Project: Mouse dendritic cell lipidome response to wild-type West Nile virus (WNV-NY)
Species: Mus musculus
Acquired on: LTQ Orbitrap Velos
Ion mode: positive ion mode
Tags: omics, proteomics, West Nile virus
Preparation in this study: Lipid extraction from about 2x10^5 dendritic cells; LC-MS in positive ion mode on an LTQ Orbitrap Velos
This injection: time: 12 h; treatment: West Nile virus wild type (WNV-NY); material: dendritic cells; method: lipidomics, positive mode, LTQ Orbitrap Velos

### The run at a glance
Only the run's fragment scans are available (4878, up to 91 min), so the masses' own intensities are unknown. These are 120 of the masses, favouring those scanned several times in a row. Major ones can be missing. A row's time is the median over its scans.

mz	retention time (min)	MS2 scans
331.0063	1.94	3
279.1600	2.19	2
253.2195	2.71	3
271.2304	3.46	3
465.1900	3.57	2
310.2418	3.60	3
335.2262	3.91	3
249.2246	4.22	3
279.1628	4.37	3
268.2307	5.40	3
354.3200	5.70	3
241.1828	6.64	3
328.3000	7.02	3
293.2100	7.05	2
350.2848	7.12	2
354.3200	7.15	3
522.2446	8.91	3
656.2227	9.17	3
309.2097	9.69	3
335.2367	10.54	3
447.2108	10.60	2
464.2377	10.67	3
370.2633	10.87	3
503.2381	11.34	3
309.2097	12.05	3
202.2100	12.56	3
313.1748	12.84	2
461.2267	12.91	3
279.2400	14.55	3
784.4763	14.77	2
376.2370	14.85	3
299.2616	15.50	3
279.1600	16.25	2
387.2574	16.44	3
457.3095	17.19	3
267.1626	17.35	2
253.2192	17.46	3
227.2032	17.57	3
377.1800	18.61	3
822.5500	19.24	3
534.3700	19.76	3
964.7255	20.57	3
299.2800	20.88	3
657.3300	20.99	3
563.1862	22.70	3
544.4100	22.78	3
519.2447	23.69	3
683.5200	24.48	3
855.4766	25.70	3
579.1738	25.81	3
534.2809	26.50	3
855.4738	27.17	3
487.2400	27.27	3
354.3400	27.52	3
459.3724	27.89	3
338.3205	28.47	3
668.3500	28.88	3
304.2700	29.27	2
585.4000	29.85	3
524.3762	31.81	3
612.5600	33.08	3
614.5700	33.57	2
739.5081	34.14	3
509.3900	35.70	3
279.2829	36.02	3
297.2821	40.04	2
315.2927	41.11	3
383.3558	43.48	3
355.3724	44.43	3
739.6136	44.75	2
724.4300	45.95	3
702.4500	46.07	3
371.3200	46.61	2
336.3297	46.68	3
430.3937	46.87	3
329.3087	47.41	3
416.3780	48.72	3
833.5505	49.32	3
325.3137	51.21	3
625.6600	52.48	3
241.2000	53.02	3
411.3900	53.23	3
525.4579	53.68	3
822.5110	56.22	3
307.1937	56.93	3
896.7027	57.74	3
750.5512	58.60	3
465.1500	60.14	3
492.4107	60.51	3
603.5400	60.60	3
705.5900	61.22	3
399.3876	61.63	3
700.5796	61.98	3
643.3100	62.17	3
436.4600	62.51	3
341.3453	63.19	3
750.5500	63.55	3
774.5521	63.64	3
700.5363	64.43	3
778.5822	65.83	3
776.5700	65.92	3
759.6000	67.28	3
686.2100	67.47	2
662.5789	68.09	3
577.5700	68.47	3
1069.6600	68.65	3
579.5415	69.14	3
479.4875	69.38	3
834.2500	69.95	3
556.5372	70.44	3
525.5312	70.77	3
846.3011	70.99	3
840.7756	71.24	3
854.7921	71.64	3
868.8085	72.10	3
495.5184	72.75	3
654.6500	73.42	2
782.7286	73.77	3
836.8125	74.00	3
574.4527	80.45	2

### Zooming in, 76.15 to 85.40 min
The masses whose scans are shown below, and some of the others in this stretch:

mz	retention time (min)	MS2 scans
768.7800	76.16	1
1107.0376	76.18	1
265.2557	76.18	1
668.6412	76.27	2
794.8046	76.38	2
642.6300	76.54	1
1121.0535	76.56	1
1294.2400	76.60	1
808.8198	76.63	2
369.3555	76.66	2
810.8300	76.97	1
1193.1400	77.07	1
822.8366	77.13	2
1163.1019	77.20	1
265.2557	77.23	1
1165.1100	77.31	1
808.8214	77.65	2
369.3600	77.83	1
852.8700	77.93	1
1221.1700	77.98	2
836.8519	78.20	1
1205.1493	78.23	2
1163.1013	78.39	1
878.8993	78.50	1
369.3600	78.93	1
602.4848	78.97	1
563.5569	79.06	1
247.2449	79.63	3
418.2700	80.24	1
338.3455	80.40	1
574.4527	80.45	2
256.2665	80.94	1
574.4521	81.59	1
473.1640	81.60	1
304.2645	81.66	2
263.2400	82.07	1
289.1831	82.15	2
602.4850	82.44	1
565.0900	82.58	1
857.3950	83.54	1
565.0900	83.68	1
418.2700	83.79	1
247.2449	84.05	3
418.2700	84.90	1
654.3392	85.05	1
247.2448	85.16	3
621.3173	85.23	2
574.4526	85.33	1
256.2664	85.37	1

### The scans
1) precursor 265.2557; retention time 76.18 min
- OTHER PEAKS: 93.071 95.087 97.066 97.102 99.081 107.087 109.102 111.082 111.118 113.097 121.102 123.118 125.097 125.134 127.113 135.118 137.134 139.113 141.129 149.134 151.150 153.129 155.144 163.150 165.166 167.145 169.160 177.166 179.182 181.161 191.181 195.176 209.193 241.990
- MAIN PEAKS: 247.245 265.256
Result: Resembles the [M+H-H2O]+ spectrum of Lactobacillic acid (CCCCCCC1CC1CCCCCCCCCC(=O)O, m/z 279.2682); the precursor differs by -CH2. Ion formula C18H33O+.
Peak assignments: m/z 93.071 C7H9+ | m/z 95.087 C7H11+ | m/z 97.066 C6H9O+ | m/z 97.102 C7H13+ | m/z 99.081 C6H11O+ | m/z 107.087 C8H11+ | m/z 109.102 C8H13+ | m/z 111.082 C7H11O+ | m/z 111.118 C8H15+ | m/z 113.097 C7H13O+ | m/z 121.102 C9H13+ | m/z 123.118 C9H15+ | m/z 125.097 C8H13O+ | m/z 125.134 C9H17+ | m/z 127.113 C8H15O+ | m/z 135.118 C10H15+ | m/z 137.134 C10H17+ | m/z 139.113 C9H15O+ | m/z 141.129 C9H17O+ | m/z 149.134 C11H17+ | m/z 151.150 C11H19+ | m/z 153.129 C10H17O+ | m/z 155.144 C10H19O+ | m/z 163.150 C12H19+ | m/z 165.166 C12H21+ | m/z 167.145 C11H19O+ | m/z 177.166 C13H21+ | m/z 179.182 C13H23+ | m/z 181.161 C12H21O+ | m/z 191.181 C14H23+ | m/z 195.176 C13H23O+ | m/z 209.193 C14H25O+ | m/z 247.245 C18H31+ | m/z 265.256 precursor

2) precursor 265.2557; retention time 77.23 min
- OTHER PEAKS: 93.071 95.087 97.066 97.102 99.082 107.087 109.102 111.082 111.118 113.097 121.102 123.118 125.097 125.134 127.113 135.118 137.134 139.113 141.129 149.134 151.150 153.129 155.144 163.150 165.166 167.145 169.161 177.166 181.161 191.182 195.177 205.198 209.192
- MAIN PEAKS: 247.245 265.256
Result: Level 3: related to the [M+H-H2O]+ ion of Lactobacillic acid, CCCCCCC1CC1CCCCCCCCCC(=O)O, with -CH2 (-14.0157 Da). Ion formula C18H33O+.
Peak assignments: m/z 93.071 C7H9+ | m/z 95.087 C7H11+ | m/z 97.066 C6H9O+ | m/z 97.102 C7H13+ | m/z 99.082 C6H11O+ | m/z 107.087 C8H11+ | m/z 109.102 C8H13+ | m/z 111.082 C7H11O+ | m/z 111.118 C8H15+ | m/z 113.097 C7H13O+ | m/z 121.102 C9H13+ | m/z 123.118 C9H15+ | m/z 125.097 C8H13O+ | m/z 125.134 C9H17+ | m/z 127.113 C8H15O+ | m/z 135.118 C10H15+ | m/z 137.134 C10H17+ | m/z 139.113 C9H15O+ | m/z 141.129 C9H17O+ | m/z 149.134 C11H17+ | m/z 151.150 C11H19+ | m/z 153.129 C10H17O+ | m/z 155.144 C10H19O+ | m/z 163.150 C12H19+ | m/z 165.166 C12H21+ | m/z 167.145 C11H19O+ | m/z 177.166 C13H21+ | m/z 181.161 C12H21O+ | m/z 191.182 C14H23+ | m/z 195.177 C13H23O+ | m/z 205.198 C15H25+ | m/z 209.192 C14H25O+ | m/z 247.245 C18H31+ | m/z 265.256 precursor

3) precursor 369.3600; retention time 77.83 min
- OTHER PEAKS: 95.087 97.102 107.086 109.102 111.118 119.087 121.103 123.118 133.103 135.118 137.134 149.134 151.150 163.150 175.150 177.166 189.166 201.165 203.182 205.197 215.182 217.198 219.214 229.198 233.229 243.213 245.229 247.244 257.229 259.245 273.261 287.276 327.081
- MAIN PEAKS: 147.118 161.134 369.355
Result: Low-mass fragments fit 111.118 C8H15+, 97.102 C7H13+.

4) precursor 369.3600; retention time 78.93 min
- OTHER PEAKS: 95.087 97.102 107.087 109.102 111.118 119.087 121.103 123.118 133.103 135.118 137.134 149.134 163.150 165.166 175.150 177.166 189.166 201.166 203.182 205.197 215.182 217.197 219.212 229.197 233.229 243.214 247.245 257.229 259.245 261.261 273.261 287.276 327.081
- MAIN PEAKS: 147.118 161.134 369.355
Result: Low-mass fragments fit 111.118 C8H15+, 97.102 C7H13+.

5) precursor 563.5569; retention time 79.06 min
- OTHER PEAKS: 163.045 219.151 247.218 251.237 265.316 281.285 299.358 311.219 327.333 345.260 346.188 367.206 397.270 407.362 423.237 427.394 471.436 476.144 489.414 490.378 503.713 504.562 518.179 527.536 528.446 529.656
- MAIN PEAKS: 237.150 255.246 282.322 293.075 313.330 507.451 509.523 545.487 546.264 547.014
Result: Best ion formula, uncertain: C36H71N2O2+. Another ion of the same compound would help confirm this.

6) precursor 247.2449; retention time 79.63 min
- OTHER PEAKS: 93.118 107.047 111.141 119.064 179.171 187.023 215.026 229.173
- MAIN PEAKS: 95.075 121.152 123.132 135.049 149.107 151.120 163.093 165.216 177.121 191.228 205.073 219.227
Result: The ion is C18H31+. This scan alone may not settle the call. Much of the strong signal is not assigned to this ion.

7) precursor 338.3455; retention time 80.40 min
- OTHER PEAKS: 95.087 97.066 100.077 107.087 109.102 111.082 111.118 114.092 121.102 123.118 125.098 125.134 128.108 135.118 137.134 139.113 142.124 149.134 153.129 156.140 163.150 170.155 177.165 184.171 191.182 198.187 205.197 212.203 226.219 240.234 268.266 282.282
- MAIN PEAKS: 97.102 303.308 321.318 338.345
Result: C22H44NO+; most likely C22H43NO as [M+H]+. No structure assigned. Estimated probability 0.98.
Peak assignments: m/z 95.087 C7H11+ | m/z 97.066 C6H9O+ | m/z 97.102 C7H13+ | m/z 100.077 C5H10NO+ | m/z 107.087 C8H11+ | m/z 109.102 C8H13+ | m/z 111.082 C7H11O+ | m/z 111.118 C8H15+ | m/z 114.092 C6H12NO+ | m/z 121.102 C9H13+ | m/z 123.118 C9H15+ | m/z 125.098 C8H13O+ | m/z 125.134 C9H17+ | m/z 128.108 C7H14NO+ | m/z 135.118 C10H15+ | m/z 137.134 C10H17+ | m/z 139.113 C9H15O+ | m/z 142.124 C8H16NO+ | m/z 149.134 C11H17+ | m/z 153.129 C10H17O+ | m/z 156.140 C9H18NO+ | m/z 163.150 C12H19+ | m/z 170.155 C10H20NO+ | m/z 177.165 C13H21+ | m/z 184.171 C11H22NO+ | m/z 198.187 C12H24NO+ | m/z 212.203 C13H26NO+ | m/z 226.219 C14H28NO+ | m/z 240.234 C15H30NO+ | m/z 268.266 C17H34NO+ | m/z 282.282 C18H36NO+ | m/z 303.308 C22H39+ | m/z 321.318 C22H41O+ | m/z 338.345 precursor

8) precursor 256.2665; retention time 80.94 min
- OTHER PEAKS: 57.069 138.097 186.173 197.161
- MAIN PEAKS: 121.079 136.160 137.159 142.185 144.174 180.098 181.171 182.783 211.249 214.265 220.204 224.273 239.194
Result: Best ion formula, uncertain: C16H34NO+. This scan alone may not settle the call. Much of the strong signal is not assigned to this ion.

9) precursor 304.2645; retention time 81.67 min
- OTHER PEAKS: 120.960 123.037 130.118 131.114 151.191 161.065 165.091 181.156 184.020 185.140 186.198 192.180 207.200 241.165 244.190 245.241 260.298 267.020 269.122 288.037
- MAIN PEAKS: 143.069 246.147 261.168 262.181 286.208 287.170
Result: The ion is C18H35NNaO+. Another ion of the same compound would help confirm this. Much of the strong signal is not assigned to this ion.

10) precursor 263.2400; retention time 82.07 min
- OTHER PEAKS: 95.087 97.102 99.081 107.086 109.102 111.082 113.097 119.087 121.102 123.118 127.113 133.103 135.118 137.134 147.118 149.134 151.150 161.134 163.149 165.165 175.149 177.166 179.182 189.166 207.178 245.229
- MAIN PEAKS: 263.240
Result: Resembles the [M+H-H2O]+ spectrum of FA 14:1 (m/z 209.1900); the precursor differs by +C4H6. That gives C18H31O+. Treat the relationship as a lead only.
Peak assignments: m/z 95.087 C7H11+ | m/z 97.102 C7H13+ | m/z 99.081 C6H11O+ | m/z 107.086 C8H11+ | m/z 109.102 C8H13+ | m/z 111.082 C7H11O+ | m/z 113.097 C7H13O+ | m/z 121.102 C9H13+ | m/z 123.118 C9H15+ | m/z 127.113 C8H15O+ | m/z 133.103 C10H13+ | m/z 135.118 C10H15+ | m/z 137.134 C10H17+ | m/z 147.118 C11H15+ | m/z 149.134 C11H17+ | m/z 151.150 C11H19+ | m/z 161.134 C12H17+ | m/z 163.149 C12H19+ | m/z 165.165 C12H21+ | m/z 175.149 C13H19+ | m/z 177.166 C13H21+ | m/z 179.182 C13H23+ | m/z 189.166 C14H21+ | m/z 207.178 C14H23O+ | m/z 245.229 C18H29+ | m/z 263.240 precursor

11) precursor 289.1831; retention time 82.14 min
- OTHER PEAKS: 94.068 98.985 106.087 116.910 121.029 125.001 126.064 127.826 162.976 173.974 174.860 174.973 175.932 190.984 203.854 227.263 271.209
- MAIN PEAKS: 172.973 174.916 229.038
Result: Low-mass fragments fit 106.087 C4H12NO2+, 94.068 C6H8N+.

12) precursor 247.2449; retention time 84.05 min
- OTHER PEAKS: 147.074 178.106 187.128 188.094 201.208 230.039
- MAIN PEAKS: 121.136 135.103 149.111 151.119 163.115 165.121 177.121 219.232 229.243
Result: The ion is C18H31+. This scan alone may not settle the call. Much of the strong signal is not assigned to this ion.

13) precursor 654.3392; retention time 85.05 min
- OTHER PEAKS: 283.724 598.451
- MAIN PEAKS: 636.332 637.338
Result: Neutral losses: H2O to 636.332. Candidate ion formulas, none certain: C33H53NO10P+, score 0.16.

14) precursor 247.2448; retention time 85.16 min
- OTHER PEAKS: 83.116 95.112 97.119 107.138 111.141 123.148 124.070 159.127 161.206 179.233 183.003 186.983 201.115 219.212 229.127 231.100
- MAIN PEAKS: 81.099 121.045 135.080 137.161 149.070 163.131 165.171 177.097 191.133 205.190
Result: The ion is C18H31+. This scan alone may not settle the call. Much of the strong signal is not assigned to this ion.

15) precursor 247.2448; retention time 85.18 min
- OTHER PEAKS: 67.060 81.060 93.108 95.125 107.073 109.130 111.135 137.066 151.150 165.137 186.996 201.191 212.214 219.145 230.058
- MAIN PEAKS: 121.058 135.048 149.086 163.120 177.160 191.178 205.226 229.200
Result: The ion is C18H31+. This scan alone may not settle the call. Much of the strong signal is not assigned to this ion.

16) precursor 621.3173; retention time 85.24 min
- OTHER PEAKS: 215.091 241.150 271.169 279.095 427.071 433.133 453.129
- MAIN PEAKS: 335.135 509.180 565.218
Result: The ion is C33H51O7P2+. This scan alone may not settle the call. Much of the strong signal is not assigned to this ion.

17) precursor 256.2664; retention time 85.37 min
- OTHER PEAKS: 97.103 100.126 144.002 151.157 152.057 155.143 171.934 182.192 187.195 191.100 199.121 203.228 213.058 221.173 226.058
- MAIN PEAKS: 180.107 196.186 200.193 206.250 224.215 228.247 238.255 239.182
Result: Neutral losses: H2O to 238.255. Low-mass fragments fit 97.103 C7H13+.

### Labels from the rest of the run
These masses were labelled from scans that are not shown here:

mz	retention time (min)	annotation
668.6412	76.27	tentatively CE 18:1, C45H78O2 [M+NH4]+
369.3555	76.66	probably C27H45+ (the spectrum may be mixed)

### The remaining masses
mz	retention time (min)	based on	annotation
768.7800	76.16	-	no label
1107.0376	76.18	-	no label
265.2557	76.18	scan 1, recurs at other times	C18H33O+ (perhaps background, or a peak's tail)
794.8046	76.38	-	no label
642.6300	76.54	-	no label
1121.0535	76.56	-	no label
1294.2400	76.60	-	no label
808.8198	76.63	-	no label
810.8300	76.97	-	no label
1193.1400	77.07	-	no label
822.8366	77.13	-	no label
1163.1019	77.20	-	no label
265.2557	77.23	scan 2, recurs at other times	C18H33O+ (perhaps background, or a peak's tail)
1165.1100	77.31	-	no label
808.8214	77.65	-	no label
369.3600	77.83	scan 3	no label
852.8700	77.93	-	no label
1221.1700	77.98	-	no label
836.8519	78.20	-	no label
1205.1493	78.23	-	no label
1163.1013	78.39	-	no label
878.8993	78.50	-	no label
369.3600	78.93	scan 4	no label
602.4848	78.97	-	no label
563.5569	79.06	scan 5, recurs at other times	tentatively C36H71N2O2+ (perhaps background, or a peak's tail)
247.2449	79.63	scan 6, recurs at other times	probably C18H31+ (the spectrum may be mixed) (perhaps background, or a peak's tail)
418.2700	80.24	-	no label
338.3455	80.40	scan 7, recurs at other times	probably C22H43NO [M+H]+ (perhaps background, or a peak's tail)
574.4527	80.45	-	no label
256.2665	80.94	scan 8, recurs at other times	tentatively C16H34NO+ (the spectrum may be mixed) (perhaps background, or a peak's tail)
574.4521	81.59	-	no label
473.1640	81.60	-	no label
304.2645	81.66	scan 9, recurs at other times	probably C18H35NNaO+ (the spectrum may be mixed) (perhaps background, or a peak's tail)
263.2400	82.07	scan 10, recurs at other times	C18H31O+ (perhaps background, or a peak's tail)
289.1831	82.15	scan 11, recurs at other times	no label (perhaps background, or a peak's tail)
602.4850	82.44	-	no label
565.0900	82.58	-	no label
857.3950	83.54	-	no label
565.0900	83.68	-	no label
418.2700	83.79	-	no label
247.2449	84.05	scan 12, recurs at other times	probably C18H31+ (the spectrum may be mixed) (perhaps background, or a peak's tail)
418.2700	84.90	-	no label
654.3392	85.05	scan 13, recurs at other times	no label (perhaps background, or a peak's tail)
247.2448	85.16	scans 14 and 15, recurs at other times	probably C18H31+ (the spectrum may be mixed) (perhaps background, or a peak's tail)
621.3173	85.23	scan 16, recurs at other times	probably C33H51O7P2+ (the spectrum may be mixed) (perhaps background, or a peak's tail)
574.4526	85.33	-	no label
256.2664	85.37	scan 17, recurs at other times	no label (perhaps background, or a peak's tail)